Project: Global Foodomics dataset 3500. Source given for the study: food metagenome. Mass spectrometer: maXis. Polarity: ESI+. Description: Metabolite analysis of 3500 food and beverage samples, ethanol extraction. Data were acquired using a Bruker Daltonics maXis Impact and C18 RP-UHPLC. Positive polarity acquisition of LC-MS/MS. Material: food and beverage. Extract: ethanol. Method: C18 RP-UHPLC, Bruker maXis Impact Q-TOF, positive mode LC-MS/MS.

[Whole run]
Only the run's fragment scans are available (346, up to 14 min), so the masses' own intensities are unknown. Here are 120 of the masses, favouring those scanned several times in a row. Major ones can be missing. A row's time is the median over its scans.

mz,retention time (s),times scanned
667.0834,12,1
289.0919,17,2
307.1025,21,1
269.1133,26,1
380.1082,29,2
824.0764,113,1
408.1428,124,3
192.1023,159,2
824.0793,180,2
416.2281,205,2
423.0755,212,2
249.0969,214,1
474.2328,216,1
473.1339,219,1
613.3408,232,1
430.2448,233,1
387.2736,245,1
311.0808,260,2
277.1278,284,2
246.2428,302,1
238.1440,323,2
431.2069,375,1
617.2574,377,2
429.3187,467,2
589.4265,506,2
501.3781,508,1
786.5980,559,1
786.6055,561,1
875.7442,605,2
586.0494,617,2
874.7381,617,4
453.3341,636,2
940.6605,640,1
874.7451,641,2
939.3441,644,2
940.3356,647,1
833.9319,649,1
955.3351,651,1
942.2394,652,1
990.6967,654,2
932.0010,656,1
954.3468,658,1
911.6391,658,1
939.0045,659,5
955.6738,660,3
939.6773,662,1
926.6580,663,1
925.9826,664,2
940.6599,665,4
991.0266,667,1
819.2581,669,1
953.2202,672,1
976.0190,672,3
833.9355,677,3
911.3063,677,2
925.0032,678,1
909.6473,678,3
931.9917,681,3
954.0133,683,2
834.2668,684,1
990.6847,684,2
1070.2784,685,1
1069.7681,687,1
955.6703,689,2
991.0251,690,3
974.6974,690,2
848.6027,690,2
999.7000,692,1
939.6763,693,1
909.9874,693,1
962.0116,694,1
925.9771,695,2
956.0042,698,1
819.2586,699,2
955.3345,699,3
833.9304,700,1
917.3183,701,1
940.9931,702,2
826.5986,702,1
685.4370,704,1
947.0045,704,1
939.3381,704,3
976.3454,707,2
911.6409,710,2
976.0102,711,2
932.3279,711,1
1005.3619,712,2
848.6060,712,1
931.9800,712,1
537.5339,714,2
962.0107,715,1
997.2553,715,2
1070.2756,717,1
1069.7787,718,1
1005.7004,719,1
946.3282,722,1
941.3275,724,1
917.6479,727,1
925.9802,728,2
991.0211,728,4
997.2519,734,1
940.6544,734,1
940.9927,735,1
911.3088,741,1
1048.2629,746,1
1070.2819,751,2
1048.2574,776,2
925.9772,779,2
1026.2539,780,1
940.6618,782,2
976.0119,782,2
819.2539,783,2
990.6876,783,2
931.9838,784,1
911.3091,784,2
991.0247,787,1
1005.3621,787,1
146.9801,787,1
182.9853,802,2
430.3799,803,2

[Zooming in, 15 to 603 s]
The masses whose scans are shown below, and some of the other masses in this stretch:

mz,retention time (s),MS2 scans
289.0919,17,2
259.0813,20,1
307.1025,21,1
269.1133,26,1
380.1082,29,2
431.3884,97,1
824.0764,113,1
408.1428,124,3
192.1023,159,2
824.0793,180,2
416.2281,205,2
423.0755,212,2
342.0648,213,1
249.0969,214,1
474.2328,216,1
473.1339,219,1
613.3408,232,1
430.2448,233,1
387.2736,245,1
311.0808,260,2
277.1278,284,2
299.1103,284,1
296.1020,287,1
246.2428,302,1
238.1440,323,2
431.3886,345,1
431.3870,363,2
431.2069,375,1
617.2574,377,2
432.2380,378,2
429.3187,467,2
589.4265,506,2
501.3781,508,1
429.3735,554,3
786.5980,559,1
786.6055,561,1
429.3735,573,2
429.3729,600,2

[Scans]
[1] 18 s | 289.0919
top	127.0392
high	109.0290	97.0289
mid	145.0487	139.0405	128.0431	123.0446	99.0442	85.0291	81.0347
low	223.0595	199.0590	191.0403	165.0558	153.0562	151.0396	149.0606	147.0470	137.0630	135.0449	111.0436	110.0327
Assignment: Ion formula C12H17O8+; adduct and structure open. Confidence 1.00.
Peaks:
m/z 85.0291 C4H5O2+
m/z 97.0289 C5H5O2+ (loss of C7H12O6)
m/z 99.0442 C5H7O2+ (loss of C7H10O6)
m/z 109.0290 C6H5O2+ (loss of C6H12O6)
m/z 123.0446 C7H7O2+ (loss of C5H10O6)
m/z 127.0392 C6H7O3+ (loss of C6H10O5)
m/z 135.0449 C8H7O2+ (loss of C4H10O6)
m/z 165.0558 C9H9O3+ (loss of C3H8O5)
m/z 223.0595 C11H11O5+

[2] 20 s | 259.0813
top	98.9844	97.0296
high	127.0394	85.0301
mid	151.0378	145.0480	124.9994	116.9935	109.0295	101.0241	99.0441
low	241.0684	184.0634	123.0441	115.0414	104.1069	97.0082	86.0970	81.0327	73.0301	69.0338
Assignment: Tentative composition C11H15O7+. Much of the strong signal is not assigned to this ion.

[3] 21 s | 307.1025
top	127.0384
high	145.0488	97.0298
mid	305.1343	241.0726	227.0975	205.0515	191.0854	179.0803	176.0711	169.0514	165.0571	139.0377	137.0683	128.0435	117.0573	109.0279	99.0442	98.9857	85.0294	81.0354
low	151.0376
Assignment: Tentative composition C12H19O9+. This ion alone may not settle the call. Confidence 0.87.
Peaks:
m/z 85.0294 C4H5O2+
m/z 99.0442 C5H7O2+
m/z 109.0279 C6H5O2+ (loss of C6H14O7)
m/z 127.0384 C6H7O3+ (loss of C6H12O6)
m/z 145.0488 C6H9O4+ (loss of C6H10O5)

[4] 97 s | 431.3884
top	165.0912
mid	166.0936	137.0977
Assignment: Tentative formulas, best first: C29H51O2+ 0.70. The first would be C29H50O2 as [M+H]+.

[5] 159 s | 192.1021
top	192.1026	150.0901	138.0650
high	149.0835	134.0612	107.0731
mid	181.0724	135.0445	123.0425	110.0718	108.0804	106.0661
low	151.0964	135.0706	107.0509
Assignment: Ion formula C11H14NO2+; adduct and structure open. Confidence 1.00. Class: Pyridines and derivatives.
Peaks:
m/z 106.0661 C7H8N+ (loss of C4H6O2)
m/z 107.0731 C7H9N+•
m/z 108.0804 C7H10N+ (loss of C4H4O2)
m/z 134.0612 C8H8NO+ (loss of C3H6O)
m/z 135.0445 C8H7O2+ (loss of C3H7N)
m/z 149.0835 C9H11NO+•
m/z 192.1026 precursor

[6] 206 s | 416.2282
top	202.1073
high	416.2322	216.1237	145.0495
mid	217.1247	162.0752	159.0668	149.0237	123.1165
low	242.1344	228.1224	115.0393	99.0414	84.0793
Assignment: C20H34NO8+; most likely C20H33NO8 as [M+H]+. No structure assigned. Confidence 0.94.
Ranked candidates for C20H33NO8 [M+H]+:
COC(=O)CCC(=O)OC1CC(C)(C)N(CCOC(=O)CCC(=O)O)C(C)(C)C1 (in silico): 0.21
not listed: 0.79
Peaks:
m/z 115.0393 C5H7O3+
m/z 123.1165 C9H15+
m/z 145.0495 C6H9O4+
m/z 149.0237 C8H5O3+
m/z 202.1073 C9H16NO4+
m/z 216.1237 C10H18NO4+
m/z 416.2322 precursor

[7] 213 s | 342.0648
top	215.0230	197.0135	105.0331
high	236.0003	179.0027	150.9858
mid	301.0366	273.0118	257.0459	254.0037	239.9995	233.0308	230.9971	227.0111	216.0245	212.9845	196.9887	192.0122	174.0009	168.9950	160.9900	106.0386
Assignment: Tentative formulas, best first: C14H16NO7S+ 0.47.

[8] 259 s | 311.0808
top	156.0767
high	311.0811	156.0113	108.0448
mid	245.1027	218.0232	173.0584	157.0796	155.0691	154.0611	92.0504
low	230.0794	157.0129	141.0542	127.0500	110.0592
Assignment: [M+H]+ of C12H14N4O4S, probably Sulfadimethoxine, COc1cc(NS(=O)(=O)c2ccc(N)cc2)nc(OC)n1. Confidence 0.79.
Ranked candidates for C12H14N4O4S [M+H]+:
Sulfadimethoxine, COc1cc(NS(=O)(=O)c2ccc(N)cc2)nc(OC)n1: 0.79
sulphamoprine, COc1cc(OC)nc(NS(=O)(=O)c2ccc(N)cc2)n1: 0.09
Sulfadoxine, COc1ncnc(NS(=O)(=O)c2ccc(N)cc2)c1OC: 0.05
not listed: 0.07
Peaks:
m/z 92.0504 C6H6N+ (*c1ccc(N)cc1)
m/z 108.0448 C6H6NO+
m/z 141.0542 C7H9O3+ (loss of C5H6N4OS)
m/z 154.0611 C6H8N3O2+ (*Nc1cc(OC)nc(OC)n1)
m/z 156.0113 C6H6NO2S+ (*S(=O)(=O)c1ccc(N)cc1)
m/z 156.0767 C6H10N3O2+ (*Nc1cc(OC)nc(OC)n1)
m/z 218.0232 C6H8N3O4S+ (*S(=O)(=O)Nc1cc(OC)nc(OC)n1)
m/z 245.1027 C12H13N4O2+ (loss of H2O2S)
m/z 311.0811 precursor

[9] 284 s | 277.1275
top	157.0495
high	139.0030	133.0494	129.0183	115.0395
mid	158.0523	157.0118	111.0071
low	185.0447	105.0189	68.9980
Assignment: [M+H]+ of Triethyl citrate (C12H20O7); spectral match. CCOC(=O)CC(O)(CC(=O)OCC)C(=O)OCC.
Peaks:
m/z 68.9980 C3HO2+
m/z 105.0189 C3H5O4+ (loss of C9H16O3)
m/z 111.0071 C5H3O3+
m/z 115.0395 C5H7O3+ (loss of C7H14O4)
m/z 129.0183 C5H5O4+ (loss of C7H16O3)
m/z 133.0494 C5H9O4+ (loss of C7H12O3)
m/z 157.0495 C7H9O4+ (loss of C5H12O3)

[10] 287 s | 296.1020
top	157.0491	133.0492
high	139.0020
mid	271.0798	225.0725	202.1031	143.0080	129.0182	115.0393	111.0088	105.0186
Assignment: Small ions: 115.0393 C5H7O3+, 111.0088 C5H3O3+, 105.0186 C3H5O4+.

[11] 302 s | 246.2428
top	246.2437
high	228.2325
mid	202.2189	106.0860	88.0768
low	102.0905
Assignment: Ion formula C14H32NO2+; adduct and structure open. Confidence 1.00. Class: Fatty Acyls.
Peaks:
m/z 228.2325 C14H30NO+ (loss of H2O)
m/z 246.2437 precursor

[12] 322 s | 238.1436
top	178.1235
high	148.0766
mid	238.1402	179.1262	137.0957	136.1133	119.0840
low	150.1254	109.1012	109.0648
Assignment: C13H20NO3+; most likely C13H19NO3 as [M+H]+. No structure assigned. Confidence 0.86.
Peaks:
m/z 109.0648 C7H9O+ (loss of C6H11NO2)
m/z 137.0957 C9H13O+ (loss of C4H7NO2)
m/z 148.0766 C9H10NO+ (loss of C4H10O2)
m/z 178.1235 C11H16NO+ (loss of C2H4O2)

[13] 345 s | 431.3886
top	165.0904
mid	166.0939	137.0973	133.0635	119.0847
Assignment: C29H51O2+; most likely C29H50O2 as [M+H]+. No structure assigned. Confidence 0.95. Class: Prenol lipids.
Peaks:
m/z 119.0847 C9H11+
m/z 165.0904 C10H13O2+

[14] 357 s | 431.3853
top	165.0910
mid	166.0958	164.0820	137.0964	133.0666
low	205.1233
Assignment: Tentative formulas, best first: C24H51N2O4+ 0.08.

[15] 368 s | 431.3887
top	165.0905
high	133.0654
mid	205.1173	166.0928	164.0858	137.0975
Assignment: Tentative formulas, best first: C29H51O2+ 0.69. The first would be C29H50O2 as [M+H]+. If C29H51O2+: assigned ions: 165.0905 C10H13O2+, 133.0654 C9H9O+.

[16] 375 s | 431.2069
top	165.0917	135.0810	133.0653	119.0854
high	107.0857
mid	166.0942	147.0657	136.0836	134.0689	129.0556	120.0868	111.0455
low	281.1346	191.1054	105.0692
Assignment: Tentative composition C24H31O7+. Confidence 0.58.
Peaks:
m/z 105.0692 C8H9+
m/z 107.0857 C8H11+
m/z 119.0854 C9H11+
m/z 129.0556 C6H9O3+
m/z 133.0653 C9H9O+
m/z 135.0810 C9H11O+
m/z 147.0657 C6H11O4+
m/z 165.0917 C10H13O2+
m/z 281.1346 C22H17+

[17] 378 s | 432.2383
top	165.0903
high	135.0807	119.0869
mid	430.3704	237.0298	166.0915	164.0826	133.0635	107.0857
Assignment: C24H34NO6+; most likely C24H30O6 as [M+NH4]+. No structure assigned. Confidence 0.70.
Peaks:
m/z 107.0857 C8H11+
m/z 135.0807 C9H11O+
m/z 165.0903 C10H13O2+

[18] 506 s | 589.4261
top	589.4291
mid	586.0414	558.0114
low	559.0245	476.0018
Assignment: Tentative composition C30H62NaO9+. This ion alone may not settle the call.

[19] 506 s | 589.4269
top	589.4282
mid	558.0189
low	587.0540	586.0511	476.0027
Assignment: Tentative composition C30H62NaO9+. This ion alone may not settle the call.

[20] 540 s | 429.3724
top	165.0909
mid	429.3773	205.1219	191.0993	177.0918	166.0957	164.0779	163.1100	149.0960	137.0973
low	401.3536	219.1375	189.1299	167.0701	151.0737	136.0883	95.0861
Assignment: C29H49O2+; most likely C29H48O2 as [M+H]+. No structure assigned. Confidence 0.80. Class: Prenol lipids.
Ranked candidates for C29H48O2 [M+H]+:
Cc1c(C)c2c(c(C)c1O)CCC(C)(C=CCC(C)CCCC(C)CCCC(C)C)O2: 0.19
Cc1c(C)c2c(c(C)c1O)CCC(C)(CCCC(C)CCCC(C)CCC1CC1C)O2: 0.05
C=C(C)C(CCC(C)CCCC(C)C)CCC1(C)CCc2c(C)c(O)c(C)c(C)c2O1: 0.04
CCCCCCCCCCCCCC=CCC1(C)CCc2c(C)c(O)c(C)c(C)c2O1: 0.03
not listed: 0.69
Peaks:
m/z 149.0960 C10H13O+
m/z 165.0909 C10H13O2+
m/z 177.0918 C11H13O2+
m/z 205.1219 C13H17O2+
m/z 219.1375 C14H19O2+
m/z 429.3773 precursor

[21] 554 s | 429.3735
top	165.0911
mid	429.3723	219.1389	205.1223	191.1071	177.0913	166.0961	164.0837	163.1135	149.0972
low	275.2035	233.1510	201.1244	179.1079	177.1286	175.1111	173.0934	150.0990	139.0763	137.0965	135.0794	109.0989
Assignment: Ion formula C29H49O2+; adduct and structure open. Confidence 0.98. Class: Prenol lipids.
Ranked candidates for C29H48O2 [M+H]+:
Cc1c(C)c2c(c(C)c1O)CCC(C)(C=CCC(C)CCCC(C)CCCC(C)C)O2: 0.26
not listed: 0.74
Peaks:
m/z 137.0965 C9H13O+
m/z 149.0972 C10H13O+
m/z 165.0911 C10H13O2+
m/z 175.1111 C12H15O+
m/z 177.0913 C11H13O2+
m/z 191.1071 C12H15O2+
m/z 205.1223 C13H17O2+
m/z 219.1389 C14H19O2+
m/z 429.3723 precursor

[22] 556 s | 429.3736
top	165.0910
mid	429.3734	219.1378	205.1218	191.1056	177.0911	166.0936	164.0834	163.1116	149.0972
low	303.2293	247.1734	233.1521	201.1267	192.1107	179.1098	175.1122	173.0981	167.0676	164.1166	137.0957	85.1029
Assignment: Ion formula C29H49O2+; adduct and structure open. Confidence 0.99. Class: Prenol lipids.
Ranked candidates:
Cc1c(C)c2c(c(C)c1O)C=CC(C)(CCCC(C)CCCC(C)CCCC(C)C)O2 as [M+H]+: 0.12
Tocopherylquinone, CC1=C(C)C(=O)C(CCC(C)(O)CCCC(C)CCCC(C)CCCC(C)C)=C(C)C1=O as [M+H-H2O]+: 0.09
Cc1c(C)c2c(c(C)c1O)CCC(C)(CCCC(C)CCCC(C)CCCC(C)(C)O)O2 as [M+H-H2O]+: 0.04
13-hydroxy-alpha-tocopherol, Cc1c(C)c2c(c(C)c1O)CCC(C)(CCCC(C)CCCC(C)CCCC(C)CO)O2 as [M+H-H2O]+: 0.03
not listed: 0.72
Peaks:
m/z 149.0972 C10H13O+
m/z 163.1116 C11H15O+
m/z 165.0910 C10H13O2+
m/z 177.0911 C11H13O2+
m/z 205.1218 C13H17O2+
m/z 219.1378 C14H19O2+
m/z 429.3734 precursor

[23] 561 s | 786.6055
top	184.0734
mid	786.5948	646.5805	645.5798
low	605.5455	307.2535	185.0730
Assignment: The ion is best explained as C44H85NO8P+.
Peaks:
m/z 184.0734 C5H15NO4P+
m/z 645.5798 C42H77O4+ (loss of C2H8NO4P)
m/z 646.5805 C41H76NO4+ (loss of C3H9O4P)
m/z 786.5948 precursor

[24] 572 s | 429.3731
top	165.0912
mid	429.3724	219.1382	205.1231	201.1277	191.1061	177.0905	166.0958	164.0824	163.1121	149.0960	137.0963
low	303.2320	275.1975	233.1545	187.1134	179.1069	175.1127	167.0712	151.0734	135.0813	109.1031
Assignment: Ion formula C29H49O2+; adduct and structure open. Confidence 0.98.
Peaks:
m/z 137.0963 C9H13O+
m/z 149.0960 C10H13O+
m/z 163.1121 C11H15O+
m/z 164.0824 C10H12O2+•
m/z 165.0912 C10H13O2+
m/z 177.0905 C11H13O2+
m/z 191.1061 C12H15O2+
m/z 201.1277 C14H17O+
m/z 205.1231 C13H17O2+
m/z 219.1382 C14H19O2+
m/z 233.1545 C15H21O2+ (loss of C14H28)
m/z 429.3724 precursor

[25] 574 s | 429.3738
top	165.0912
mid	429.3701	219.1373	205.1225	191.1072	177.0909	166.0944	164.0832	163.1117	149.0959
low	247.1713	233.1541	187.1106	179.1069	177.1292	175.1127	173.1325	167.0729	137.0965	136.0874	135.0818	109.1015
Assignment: C29H49O2+; most likely C29H48O2 as [M+H]+. No structure assigned. Confidence 0.74. Class: Prenol lipids.
Peaks:
m/z 137.0965 C9H13O+
m/z 149.0959 C10H13O+
m/z 163.1117 C11H15O+
m/z 164.0832 C10H12O2+•
m/z 165.0912 C10H13O2+
m/z 177.0909 C11H13O2+
m/z 191.1072 C12H15O2+
m/z 205.1225 C13H17O2+
m/z 219.1373 C14H19O2+
m/z 233.1541 C15H21O2+ (loss of C14H28)
m/z 429.3701 precursor

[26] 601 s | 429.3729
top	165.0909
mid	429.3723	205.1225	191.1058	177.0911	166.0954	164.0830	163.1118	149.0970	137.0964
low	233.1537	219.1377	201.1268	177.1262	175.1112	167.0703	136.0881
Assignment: C29H49O2+; most likely C29H48O2 as [M+H]+. No structure assigned. Confidence 0.74. Class: Prenol lipids.
Peaks:
m/z 137.0964 C9H13O+
m/z 149.0970 C10H13O+
m/z 163.1118 C11H15O+
m/z 164.0830 C10H12O2+•
m/z 165.0909 C10H13O2+
m/z 177.0911 C11H13O2+
m/z 191.1058 C12H15O2+
m/z 205.1225 C13H17O2+
m/z 219.1377 C14H19O2+
m/z 429.3723 precursor

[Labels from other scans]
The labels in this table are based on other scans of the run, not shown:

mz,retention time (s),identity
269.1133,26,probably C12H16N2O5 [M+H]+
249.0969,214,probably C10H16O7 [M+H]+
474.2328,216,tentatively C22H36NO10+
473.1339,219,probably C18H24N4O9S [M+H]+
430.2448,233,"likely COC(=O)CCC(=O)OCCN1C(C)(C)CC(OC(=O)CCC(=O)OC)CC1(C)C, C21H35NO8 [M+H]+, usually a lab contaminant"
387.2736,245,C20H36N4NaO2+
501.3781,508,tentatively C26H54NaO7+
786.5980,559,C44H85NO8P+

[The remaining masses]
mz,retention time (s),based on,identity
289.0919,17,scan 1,C12H17O8+
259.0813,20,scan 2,tentatively C11H15O7+ (the spectrum may be mixed)
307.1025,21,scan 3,tentatively C12H19O9+
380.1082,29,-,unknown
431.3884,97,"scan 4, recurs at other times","unknown (perhaps background, or a peak's tail)"
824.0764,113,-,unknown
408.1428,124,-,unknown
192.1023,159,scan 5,C11H14NO2+
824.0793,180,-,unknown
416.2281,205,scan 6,probably C20H33NO8 [M+H]+
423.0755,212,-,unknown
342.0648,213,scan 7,unknown
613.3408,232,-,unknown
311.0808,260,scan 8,"likely Sulfadimethoxine, C12H14N4O4S [M+H]+, often an added standard"
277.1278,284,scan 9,"putatively Triethyl citrate, C12H20O7 [M+H]+, usually a lab contaminant"
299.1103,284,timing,"probably [M+Na]+ of the molecule that gives 277.1278 (putatively Triethyl citrate), usually a lab contaminant"
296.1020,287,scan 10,unknown
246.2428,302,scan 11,C14H32NO2+
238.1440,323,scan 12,probably C13H19NO3 [M+H]+
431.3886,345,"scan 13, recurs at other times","probably C29H50O2 [M+H]+ (perhaps background, or a peak's tail)"
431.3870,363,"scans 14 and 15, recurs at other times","unknown (perhaps background, or a peak's tail)"
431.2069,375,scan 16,tentatively C24H31O7+
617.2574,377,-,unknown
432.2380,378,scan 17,probably C24H30O6 [M+NH4]+
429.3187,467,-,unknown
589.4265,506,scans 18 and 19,tentatively C30H62NaO9+
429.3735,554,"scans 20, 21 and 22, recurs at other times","probably C29H48O2 [M+H]+ (perhaps background, or a peak's tail)"
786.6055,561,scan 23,C44H85NO8P+
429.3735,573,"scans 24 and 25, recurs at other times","probably C29H48O2 [M+H]+ (perhaps background, or a peak's tail)"
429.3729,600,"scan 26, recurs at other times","probably C29H48O2 [M+H]+ (perhaps background, or a peak's tail)"

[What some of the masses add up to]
- At 284 s, 2 masses probably come from one molecule, putatively Triethyl citrate (C12H20O7), usually a lab contaminant: 277.1278 [M+H]+ and 299.1103 [M+Na]+.